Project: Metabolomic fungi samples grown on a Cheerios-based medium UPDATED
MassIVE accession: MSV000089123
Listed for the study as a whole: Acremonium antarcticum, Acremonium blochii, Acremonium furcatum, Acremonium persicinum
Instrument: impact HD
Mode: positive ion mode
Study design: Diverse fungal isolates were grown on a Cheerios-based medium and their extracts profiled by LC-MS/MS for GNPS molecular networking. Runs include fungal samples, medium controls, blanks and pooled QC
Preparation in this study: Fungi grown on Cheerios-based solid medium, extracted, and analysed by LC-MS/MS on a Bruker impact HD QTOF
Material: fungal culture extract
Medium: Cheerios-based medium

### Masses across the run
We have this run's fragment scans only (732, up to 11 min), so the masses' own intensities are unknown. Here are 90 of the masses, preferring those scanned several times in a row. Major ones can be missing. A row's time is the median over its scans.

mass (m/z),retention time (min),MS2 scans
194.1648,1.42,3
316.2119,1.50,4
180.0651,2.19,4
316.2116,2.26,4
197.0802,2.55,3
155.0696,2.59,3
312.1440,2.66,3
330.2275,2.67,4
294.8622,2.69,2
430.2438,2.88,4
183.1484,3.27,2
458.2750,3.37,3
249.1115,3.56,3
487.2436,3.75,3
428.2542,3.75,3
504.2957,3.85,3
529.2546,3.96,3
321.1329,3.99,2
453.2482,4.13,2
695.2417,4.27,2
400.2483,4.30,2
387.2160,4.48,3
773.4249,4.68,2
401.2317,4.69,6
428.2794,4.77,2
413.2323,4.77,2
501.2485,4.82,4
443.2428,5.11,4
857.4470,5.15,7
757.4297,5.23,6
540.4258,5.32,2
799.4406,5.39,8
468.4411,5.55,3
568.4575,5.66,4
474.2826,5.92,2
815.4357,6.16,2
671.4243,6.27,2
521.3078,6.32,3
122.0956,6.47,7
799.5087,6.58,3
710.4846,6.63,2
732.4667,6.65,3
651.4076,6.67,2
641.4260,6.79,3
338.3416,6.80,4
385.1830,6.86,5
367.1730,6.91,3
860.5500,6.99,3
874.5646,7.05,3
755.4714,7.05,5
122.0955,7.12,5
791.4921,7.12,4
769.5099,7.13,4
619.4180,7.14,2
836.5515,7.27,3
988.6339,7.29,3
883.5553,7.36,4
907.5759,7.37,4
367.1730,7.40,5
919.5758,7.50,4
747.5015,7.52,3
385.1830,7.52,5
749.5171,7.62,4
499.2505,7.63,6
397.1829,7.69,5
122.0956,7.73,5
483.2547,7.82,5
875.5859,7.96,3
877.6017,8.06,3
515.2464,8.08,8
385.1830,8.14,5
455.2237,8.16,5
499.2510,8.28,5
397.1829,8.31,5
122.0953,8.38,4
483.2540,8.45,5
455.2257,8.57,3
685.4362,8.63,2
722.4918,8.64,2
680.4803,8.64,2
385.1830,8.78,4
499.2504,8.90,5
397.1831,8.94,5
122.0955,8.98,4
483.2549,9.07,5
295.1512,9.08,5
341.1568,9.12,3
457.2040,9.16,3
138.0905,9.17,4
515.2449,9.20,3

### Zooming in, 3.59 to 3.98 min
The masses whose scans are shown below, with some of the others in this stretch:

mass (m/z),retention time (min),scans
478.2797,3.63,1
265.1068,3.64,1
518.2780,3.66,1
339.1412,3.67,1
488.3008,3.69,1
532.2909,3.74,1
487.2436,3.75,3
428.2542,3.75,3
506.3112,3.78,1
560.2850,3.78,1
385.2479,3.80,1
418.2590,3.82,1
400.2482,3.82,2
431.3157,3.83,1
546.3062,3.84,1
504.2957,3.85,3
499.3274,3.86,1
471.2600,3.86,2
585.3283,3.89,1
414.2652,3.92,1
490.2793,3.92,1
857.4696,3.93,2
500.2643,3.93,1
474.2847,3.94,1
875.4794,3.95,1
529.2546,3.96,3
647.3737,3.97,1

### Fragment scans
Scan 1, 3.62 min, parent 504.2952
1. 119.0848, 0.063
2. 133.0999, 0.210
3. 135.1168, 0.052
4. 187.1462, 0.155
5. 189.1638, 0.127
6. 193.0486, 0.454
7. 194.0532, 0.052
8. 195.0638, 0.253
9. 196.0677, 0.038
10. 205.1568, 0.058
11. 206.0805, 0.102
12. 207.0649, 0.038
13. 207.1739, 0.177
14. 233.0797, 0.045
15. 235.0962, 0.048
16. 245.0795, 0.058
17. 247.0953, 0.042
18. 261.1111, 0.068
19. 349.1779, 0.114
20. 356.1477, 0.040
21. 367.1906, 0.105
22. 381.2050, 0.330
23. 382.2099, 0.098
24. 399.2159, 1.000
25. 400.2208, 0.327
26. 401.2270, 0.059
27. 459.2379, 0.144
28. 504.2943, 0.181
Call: Losses from the precursor: C2H7N to 459.2379. Fragments with one fitting formula: 135.1168 C10H15+, 119.0848 C9H11+.

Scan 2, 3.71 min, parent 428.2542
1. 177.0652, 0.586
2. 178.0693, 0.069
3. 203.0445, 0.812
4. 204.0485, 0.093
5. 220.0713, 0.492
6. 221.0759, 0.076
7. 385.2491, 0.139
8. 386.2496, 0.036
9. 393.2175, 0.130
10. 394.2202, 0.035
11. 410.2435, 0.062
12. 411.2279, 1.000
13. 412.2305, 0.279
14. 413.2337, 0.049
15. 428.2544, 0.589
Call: Likely formula C24H33N3O4 ([M+H]+, ion C24H34N3O4+). Confidence 0.87.
Annotated peaks:
  177.0652 C9H9N2O2+
  203.0445 C10H7N2O3+
  220.0713 C10H10N3O3+
  385.2491 C23H33N2O3+ (HNCO lost)
  393.2175 C24H29N2O3+ (H2O + NH3 lost)
  410.2435 C24H32N3O3+ (H2O lost)
  411.2279 C24H31N2O4+ (NH3 lost)
  428.2544 C24H34N3O4+ precursor

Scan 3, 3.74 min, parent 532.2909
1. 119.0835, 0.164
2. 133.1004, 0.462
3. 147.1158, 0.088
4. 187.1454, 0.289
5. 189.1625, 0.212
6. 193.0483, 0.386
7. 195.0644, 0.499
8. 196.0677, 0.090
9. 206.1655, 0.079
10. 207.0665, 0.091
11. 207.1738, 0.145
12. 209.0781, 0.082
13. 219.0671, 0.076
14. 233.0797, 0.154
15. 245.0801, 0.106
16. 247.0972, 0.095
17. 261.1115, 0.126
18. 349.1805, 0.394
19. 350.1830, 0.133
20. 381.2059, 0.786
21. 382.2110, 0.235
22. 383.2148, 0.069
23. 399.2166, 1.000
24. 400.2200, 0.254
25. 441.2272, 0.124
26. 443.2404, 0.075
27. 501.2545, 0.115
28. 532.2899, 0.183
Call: Losses from the precursor: C3H9NO2 to 441.2272. Fragments with one fitting formula: 147.1158 C11H15+, 133.1004 C10H13+.

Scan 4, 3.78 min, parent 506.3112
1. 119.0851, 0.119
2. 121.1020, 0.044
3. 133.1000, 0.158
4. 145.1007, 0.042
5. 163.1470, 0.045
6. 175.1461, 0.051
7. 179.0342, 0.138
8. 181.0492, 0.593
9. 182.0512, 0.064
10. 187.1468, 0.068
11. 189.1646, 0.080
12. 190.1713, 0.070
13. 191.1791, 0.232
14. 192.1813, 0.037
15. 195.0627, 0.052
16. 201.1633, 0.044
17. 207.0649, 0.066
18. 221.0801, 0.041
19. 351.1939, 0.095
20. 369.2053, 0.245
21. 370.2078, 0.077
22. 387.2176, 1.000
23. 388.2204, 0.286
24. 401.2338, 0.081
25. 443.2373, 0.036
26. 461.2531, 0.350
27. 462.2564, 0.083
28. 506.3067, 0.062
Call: Ion formula C28H44NO7+; adduct and structure open. Confidence 0.98.
Annotated peaks:
  119.0851 C9H11+
  121.1020 C9H13+
  133.1000 C10H13+
  145.1007 C11H13+
  163.1470 C12H19+
  179.0342 C9H7O4+
  181.0492 C9H9O4+
  187.1468 C14H19+
  189.1646 C14H21+
  191.1791 C14H23+
  201.1633 C15H21+
  207.0649 C11H11O4+
  221.0801 C12H13O4+
  461.2531 C26H37O7+ (C2H7N lost)
  506.3067 C28H44NO7+ precursor

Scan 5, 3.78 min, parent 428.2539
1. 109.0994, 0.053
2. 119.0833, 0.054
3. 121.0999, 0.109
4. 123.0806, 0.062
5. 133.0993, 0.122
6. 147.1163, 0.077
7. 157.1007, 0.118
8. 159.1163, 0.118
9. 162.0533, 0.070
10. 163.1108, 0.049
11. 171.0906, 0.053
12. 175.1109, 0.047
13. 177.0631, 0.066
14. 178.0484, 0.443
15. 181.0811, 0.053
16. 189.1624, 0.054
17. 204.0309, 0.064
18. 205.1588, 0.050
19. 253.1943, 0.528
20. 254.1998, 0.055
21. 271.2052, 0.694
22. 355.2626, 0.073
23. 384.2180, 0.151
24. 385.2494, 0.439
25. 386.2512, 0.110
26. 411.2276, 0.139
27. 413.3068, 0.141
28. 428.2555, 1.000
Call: Likely formula C24H33N3O4 ([M+H]+, ion C24H34N3O4+). A better scan would help confirm this. Confidence 0.80.
Annotated peaks:
  121.0999 C9H13+
  147.1163 C11H15+
  157.1007 C12H13+
  159.1163 C12H15+
  162.0533 C9H8NO2+
  163.1108 C11H15O+
  171.0906 C11H11N2+
  175.1109 C12H15O+
  178.0484 C9H8NO3+
  189.1624 C14H21+
  205.1588 C14H21O+
  253.1943 C19H25+
  271.2052 C19H27O+
  355.2626 C22H33N3O+•
  384.2180 C23H30NO4+ (CH4N2 lost)
  385.2494 C23H33N2O3+ (HNCO lost)
  411.2276 C24H31N2O4+ (NH3 lost)
  428.2555 C24H34N3O4+ precursor

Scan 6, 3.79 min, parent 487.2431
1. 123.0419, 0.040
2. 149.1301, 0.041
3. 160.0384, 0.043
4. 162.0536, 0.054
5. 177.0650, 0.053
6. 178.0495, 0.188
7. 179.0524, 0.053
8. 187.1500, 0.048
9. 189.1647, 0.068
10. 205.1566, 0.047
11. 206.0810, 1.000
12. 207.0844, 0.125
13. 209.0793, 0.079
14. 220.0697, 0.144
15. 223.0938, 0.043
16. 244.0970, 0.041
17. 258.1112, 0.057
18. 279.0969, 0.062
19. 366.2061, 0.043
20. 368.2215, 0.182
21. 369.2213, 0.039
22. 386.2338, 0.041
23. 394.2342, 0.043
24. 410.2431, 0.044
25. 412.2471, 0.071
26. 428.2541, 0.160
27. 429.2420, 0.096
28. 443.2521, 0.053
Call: Best ion formula, uncertain: C26H35N2O7+. Confidence 0.53.
Annotated peaks:
  160.0384 C9H6NO2+
  162.0536 C9H8NO2+
  177.0650 C9H9N2O2+
  178.0495 C9H8NO3+
  205.1566 C14H21O+
  206.0810 C11H12NO3+
  209.0793 C11H13O4+
  244.0970 C14H14NO3+
  258.1112 C15H16NO3+
  279.0969 C13H15N2O5+
  366.2061 C23H28NO3+
  368.2215 C23H30NO3+
  386.2338 C23H32NO4+
  412.2471 C25H34NO4+ (CHNO3 lost)
  443.2521 C25H35N2O5+ (CO2 lost)

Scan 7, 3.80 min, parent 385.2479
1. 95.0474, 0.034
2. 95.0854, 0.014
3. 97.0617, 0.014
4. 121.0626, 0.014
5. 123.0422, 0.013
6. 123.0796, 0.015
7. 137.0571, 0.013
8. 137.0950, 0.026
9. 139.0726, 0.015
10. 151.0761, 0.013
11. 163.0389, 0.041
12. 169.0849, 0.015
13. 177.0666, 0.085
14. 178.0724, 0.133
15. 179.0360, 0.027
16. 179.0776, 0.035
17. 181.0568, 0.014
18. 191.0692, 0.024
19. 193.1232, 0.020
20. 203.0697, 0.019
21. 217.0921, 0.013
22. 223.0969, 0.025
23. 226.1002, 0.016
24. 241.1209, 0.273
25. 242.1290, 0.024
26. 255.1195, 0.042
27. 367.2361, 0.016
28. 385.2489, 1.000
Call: Best ion formula, uncertain: C23H33N2O3+. Confidence 0.53.
Annotated peaks:
  95.0854 C7H11+
  137.0950 C9H13O+
  163.0389 C9H7O3+
  169.0849 C9H13O3+
  177.0666 C9H9N2O2+
  178.0724 C9H10N2O2+•
  191.0692 C11H11O3+
  203.0697 C12H11O3+
  241.1209 C16H17O2+
  367.2361 C23H31N2O2+ (H2O lost)
  385.2489 C23H33N2O3+ precursor

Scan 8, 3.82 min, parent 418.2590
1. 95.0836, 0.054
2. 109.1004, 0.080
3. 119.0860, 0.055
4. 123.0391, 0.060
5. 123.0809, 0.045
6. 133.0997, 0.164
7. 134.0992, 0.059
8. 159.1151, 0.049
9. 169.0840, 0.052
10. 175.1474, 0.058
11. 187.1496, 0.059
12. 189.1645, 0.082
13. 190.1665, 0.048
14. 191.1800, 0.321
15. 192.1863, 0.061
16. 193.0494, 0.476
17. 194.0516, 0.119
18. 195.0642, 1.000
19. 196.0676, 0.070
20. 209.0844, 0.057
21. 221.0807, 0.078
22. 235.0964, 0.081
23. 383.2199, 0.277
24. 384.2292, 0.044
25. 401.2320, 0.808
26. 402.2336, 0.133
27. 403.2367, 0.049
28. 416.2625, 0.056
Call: Likely formula C24H32O5 ([M+NH4]+, ion C24H36NO5+). Confidence 0.98.
Annotated peaks:
  109.1004 C8H13+
  119.0860 C9H11+
  133.0997 C10H13+
  159.1151 C12H15+
  175.1474 C13H19+
  189.1645 C14H21+
  191.1800 C14H23+
  193.0494 C10H9O4+
  195.0642 C10H11O4+
  221.0807 C12H13O4+
  235.0964 C13H15O4+
  383.2199 C24H31O4+ (H2O + NH3 lost)
  401.2320 C24H33O5+ (NH3 lost)

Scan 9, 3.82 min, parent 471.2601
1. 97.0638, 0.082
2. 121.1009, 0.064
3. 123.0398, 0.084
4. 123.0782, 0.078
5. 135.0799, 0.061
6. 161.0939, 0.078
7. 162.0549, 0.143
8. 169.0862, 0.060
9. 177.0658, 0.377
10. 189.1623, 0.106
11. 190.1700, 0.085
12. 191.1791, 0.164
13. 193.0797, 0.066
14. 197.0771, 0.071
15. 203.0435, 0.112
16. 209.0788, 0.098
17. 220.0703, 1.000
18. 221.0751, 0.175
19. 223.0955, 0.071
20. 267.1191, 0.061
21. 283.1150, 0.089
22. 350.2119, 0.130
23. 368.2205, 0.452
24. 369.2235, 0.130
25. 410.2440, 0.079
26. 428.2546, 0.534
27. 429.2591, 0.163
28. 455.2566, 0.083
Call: Losses from the precursor: HNCO to 428.2546. Fragments with one fitting formula: 121.1009 C9H13+.

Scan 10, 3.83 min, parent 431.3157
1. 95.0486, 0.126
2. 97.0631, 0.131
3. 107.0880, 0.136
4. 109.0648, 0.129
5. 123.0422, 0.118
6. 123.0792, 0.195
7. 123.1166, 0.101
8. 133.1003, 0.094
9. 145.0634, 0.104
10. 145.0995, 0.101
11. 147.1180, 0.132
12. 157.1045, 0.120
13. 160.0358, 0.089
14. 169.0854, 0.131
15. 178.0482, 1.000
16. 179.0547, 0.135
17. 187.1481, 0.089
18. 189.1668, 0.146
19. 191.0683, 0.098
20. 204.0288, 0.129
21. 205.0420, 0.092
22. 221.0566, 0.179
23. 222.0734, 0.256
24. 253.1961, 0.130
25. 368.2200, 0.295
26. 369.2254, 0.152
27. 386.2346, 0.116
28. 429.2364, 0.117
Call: Best ion formula, uncertain: C27H43O4+. Much of the strong signal is not assigned to this ion.

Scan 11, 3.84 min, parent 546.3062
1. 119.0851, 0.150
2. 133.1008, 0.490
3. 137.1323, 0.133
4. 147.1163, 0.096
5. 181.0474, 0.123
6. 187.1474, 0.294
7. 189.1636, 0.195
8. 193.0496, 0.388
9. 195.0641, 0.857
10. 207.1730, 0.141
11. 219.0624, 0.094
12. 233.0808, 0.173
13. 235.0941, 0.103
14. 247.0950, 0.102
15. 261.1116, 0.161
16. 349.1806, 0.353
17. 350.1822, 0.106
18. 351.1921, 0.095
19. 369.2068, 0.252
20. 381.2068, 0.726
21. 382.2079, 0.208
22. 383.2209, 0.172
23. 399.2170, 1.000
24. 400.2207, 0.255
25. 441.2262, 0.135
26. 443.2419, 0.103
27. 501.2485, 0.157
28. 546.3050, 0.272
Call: Best ion formula, uncertain: C30H44NO8+. Confidence 0.53.
Annotated peaks:
  119.0851 C9H11+
  133.1008 C10H13+
  137.1323 C10H17+
  147.1163 C11H15+
  187.1474 C14H19+
  189.1636 C14H21+
  193.0496 C10H9O4+
  195.0641 C10H11O4+
  207.1730 C14H23O+
  233.0808 C13H13O4+
  235.0941 C13H15O4+
  247.0950 C14H15O4+
  261.1116 C15H17O4+
  351.1921 C23H27O3+
  369.2068 C23H29O4+
  381.2068 C24H29O4+
  383.2209 C24H31O4+
  399.2170 C24H31O5+
  441.2262 C26H33O6+
  443.2419 C26H35O6+
  501.2485 C28H37O8+ (C2H7N lost)
  546.3050 C30H44NO8+ precursor

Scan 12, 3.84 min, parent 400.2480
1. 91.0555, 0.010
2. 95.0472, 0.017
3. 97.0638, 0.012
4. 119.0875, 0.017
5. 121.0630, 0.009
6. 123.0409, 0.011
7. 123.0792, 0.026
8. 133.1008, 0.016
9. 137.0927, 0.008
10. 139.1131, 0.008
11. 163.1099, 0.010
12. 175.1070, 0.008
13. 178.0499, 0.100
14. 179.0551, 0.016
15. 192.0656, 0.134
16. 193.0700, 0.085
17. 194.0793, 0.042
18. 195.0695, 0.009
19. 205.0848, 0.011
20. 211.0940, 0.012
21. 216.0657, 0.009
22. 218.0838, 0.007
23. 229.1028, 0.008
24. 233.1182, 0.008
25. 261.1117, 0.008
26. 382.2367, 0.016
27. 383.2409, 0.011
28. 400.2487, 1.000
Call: Likely formula C24H33NO4 ([M+H]+, ion C24H34NO4+). Confidence 0.95.
Possible structures for C24H33NO4 [M+H]+ (probability):
  CC1NC(=O)c2cc(O)c3c(c21)OC12CCC(O)C(C)(C)C1CCC(C)C2(C)C3, p=15%
  CC1CCC2C(C)(C)C(O)CCC23Oc2c(c(O)cc4c2CN(C)C4=O)CC13C, p=12%
  COc1cc2c(c3c1CC1(O3)C(C)CCC3C(C)(C)C(O)CCC31C)CNC2=O (in silico), p=6%
  Stachybotrin E, CC1CCC2C(C)(C)C(O)CCC2(C)C12Cc1c(O)cc3c(c1O2)CN(C)C3=O, p=6%
  something else, p=61%
Annotated peaks:
  97.0638 C6H9O+
  133.1008 C10H13+
  178.0499 C9H8NO3+
  192.0656 C10H10NO3+
  194.0793 C10H12NO3+
  205.0848 C12H13O3+
  216.0657 C12H10NO3+
  233.1182 C14H17O3+
  261.1117 C15H17O4+
  382.2367 C24H32NO3+ (H2O lost)
  400.2487 C24H34NO4+ precursor

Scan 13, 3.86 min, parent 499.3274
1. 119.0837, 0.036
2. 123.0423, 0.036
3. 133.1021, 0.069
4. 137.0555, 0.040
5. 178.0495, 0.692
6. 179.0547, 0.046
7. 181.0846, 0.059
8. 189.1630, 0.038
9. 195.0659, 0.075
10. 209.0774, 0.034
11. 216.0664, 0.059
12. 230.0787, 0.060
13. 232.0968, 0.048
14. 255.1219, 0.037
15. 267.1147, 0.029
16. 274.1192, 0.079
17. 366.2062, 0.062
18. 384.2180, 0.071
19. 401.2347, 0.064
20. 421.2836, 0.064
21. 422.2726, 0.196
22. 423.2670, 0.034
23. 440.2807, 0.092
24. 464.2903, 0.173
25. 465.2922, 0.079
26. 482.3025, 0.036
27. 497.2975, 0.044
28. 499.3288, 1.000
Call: Formula candidates: C28H43N4O4+, score 0.29. Losses from the precursor: H2O + NH3 to 464.2903.

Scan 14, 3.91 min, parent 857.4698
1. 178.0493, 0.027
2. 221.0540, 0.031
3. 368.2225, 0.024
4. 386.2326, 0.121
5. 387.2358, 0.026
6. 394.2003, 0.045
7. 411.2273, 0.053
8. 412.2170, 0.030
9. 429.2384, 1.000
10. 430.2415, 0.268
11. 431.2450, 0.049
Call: Best ion formula, uncertain: C48H65N4O10+. Another ion of the same compound would help confirm this. Confidence 0.61.
Annotated peaks:
  386.2326 C23H32NO4+
  394.2003 C24H28NO4+
  411.2273 C24H31N2O4+

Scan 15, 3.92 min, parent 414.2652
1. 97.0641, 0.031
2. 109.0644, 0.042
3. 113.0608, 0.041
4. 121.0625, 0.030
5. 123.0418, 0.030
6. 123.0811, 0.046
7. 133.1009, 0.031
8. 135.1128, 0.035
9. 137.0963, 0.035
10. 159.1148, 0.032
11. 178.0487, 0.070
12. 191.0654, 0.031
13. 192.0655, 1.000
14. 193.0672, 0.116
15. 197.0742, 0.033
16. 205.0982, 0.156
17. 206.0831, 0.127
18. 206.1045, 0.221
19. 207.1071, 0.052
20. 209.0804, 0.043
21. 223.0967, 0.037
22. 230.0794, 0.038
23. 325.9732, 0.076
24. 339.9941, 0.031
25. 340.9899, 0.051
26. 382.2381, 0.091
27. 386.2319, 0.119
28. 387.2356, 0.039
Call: Best ion formula, uncertain: C25H36NO4+. Confidence 0.70.
Annotated peaks:
  109.0644 C7H9O+
  178.0487 C9H8NO3+
  192.0655 C10H10NO3+
  209.0804 C11H13O4+
  382.2381 C24H32NO3+ (CH4O lost)
  386.2319 C23H32NO4+ (C2H4 lost)

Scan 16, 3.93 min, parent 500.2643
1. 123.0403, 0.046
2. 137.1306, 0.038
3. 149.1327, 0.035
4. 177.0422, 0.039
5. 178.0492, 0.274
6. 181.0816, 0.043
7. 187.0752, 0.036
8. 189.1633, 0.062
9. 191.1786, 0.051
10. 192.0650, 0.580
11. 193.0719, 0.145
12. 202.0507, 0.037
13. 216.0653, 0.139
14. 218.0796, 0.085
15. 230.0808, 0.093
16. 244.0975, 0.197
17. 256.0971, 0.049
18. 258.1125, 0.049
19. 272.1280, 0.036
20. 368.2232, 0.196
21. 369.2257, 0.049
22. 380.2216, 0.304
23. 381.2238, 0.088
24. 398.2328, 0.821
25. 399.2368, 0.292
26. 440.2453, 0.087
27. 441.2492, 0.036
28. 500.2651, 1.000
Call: Likely formula C28H37NO7 ([M+H]+, ion C28H38NO7+). Confidence 0.98. Likely class: Isoindoles and derivatives.
Annotated peaks:
  149.1327 C11H17+
  178.0492 C9H8NO3+
  187.0752 C12H11O2+
  189.1633 C14H21+
  191.1786 C14H23+
  192.0650 C10H10NO3+
  193.0719 C10H11NO3+•
  202.0507 C11H8NO3+
  216.0653 C12H10NO3+
  218.0796 C12H12NO3+
  230.0808 C13H12NO3+
  244.0975 C14H14NO3+
  256.0971 C15H14NO3+
  258.1125 C15H16NO3+
  272.1280 C16H18NO3+
  368.2232 C23H30NO3+
  380.2216 C24H30NO3+
  398.2328 C24H32NO4+
  500.2651 C28H38NO7+ precursor

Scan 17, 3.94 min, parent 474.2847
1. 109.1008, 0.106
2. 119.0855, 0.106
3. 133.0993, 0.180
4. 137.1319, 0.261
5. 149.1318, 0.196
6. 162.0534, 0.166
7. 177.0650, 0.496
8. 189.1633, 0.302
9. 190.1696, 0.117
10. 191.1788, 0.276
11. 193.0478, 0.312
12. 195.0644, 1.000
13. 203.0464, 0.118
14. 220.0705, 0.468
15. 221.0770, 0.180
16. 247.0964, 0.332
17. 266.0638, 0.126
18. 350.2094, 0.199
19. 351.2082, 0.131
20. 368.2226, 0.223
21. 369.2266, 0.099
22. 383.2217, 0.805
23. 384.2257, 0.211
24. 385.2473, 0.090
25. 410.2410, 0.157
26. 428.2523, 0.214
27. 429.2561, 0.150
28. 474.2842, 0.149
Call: Best ion formula, uncertain: C27H40NO6+. Confidence 0.53.
Possible structures for C27H36O6 [M+NH4]+ (probability):
  COC(=O)c1cc(CC2(C)C(C)CCC3(C)C(C)=CCCC32)c(OC(C)=O)c(OC(C)=O)c1, p=13%
  something else, p=87%
Annotated peaks:
  109.1008 C8H13+
  119.0855 C9H11+
  137.1319 C10H17+
  149.1318 C11H17+
  162.0534 C9H8NO2+
  189.1633 C14H21+
  191.1788 C14H23+
  193.0478 C10H9O4+
  195.0644 C10H11O4+
  247.0964 C14H15O4+
  266.0638 C12H12NO6+
  350.2094 C20H30O5+•
  368.2226 C23H30NO3+
  383.2217 C24H31O4+ (C3H9NO2 lost)
  410.2410 C26H34O4+•
  428.2523 C26H36O5+•
  474.2842 C27H40NO6+ precursor

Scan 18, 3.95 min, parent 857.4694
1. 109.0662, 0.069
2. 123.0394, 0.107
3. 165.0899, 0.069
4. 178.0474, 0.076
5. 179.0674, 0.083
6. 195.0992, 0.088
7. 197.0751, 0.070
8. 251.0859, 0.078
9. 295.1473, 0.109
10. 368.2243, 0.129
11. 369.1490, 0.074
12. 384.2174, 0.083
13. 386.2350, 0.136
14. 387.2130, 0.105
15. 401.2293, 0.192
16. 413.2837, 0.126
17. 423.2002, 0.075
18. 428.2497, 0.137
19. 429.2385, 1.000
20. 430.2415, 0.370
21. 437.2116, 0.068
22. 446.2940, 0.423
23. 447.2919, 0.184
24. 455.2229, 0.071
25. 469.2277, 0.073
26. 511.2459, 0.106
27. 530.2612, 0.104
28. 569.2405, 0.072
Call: Best ion formula, uncertain: C48H65N4O10+. Another ion of the same compound would help confirm this. Confidence 0.56.
Annotated peaks:
  165.0899 C10H13O2+
  197.0751 C5H13N2O6+
  384.2174 C23H30NO4+
  386.2350 C16H36NO9+
  530.2612 C31H36N3O5+

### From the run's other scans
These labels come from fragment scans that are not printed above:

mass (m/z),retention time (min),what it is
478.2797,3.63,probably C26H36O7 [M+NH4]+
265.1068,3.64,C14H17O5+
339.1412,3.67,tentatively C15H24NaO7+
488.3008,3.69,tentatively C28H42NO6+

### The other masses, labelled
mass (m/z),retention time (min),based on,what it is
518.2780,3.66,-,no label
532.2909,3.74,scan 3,no label
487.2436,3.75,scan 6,tentatively C26H35N2O7+
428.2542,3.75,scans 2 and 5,probably C24H33N3O4 [M+H]+
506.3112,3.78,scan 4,C28H44NO7+
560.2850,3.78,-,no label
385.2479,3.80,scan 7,tentatively C23H33N2O3+
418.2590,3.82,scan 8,probably C24H32O5 [M+NH4]+
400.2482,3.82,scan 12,probably C24H33NO4 [M+H]+
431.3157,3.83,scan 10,tentatively C27H43O4+ (the spectrum may be mixed)
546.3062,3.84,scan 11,tentatively C30H44NO8+
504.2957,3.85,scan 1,no label
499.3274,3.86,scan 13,no label
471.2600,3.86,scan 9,no label
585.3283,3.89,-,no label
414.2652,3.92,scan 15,tentatively C25H36NO4+
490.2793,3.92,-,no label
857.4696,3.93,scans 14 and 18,tentatively C48H65N4O10+
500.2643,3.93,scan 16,probably C28H37NO7 [M+H]+
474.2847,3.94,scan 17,tentatively C27H40NO6+
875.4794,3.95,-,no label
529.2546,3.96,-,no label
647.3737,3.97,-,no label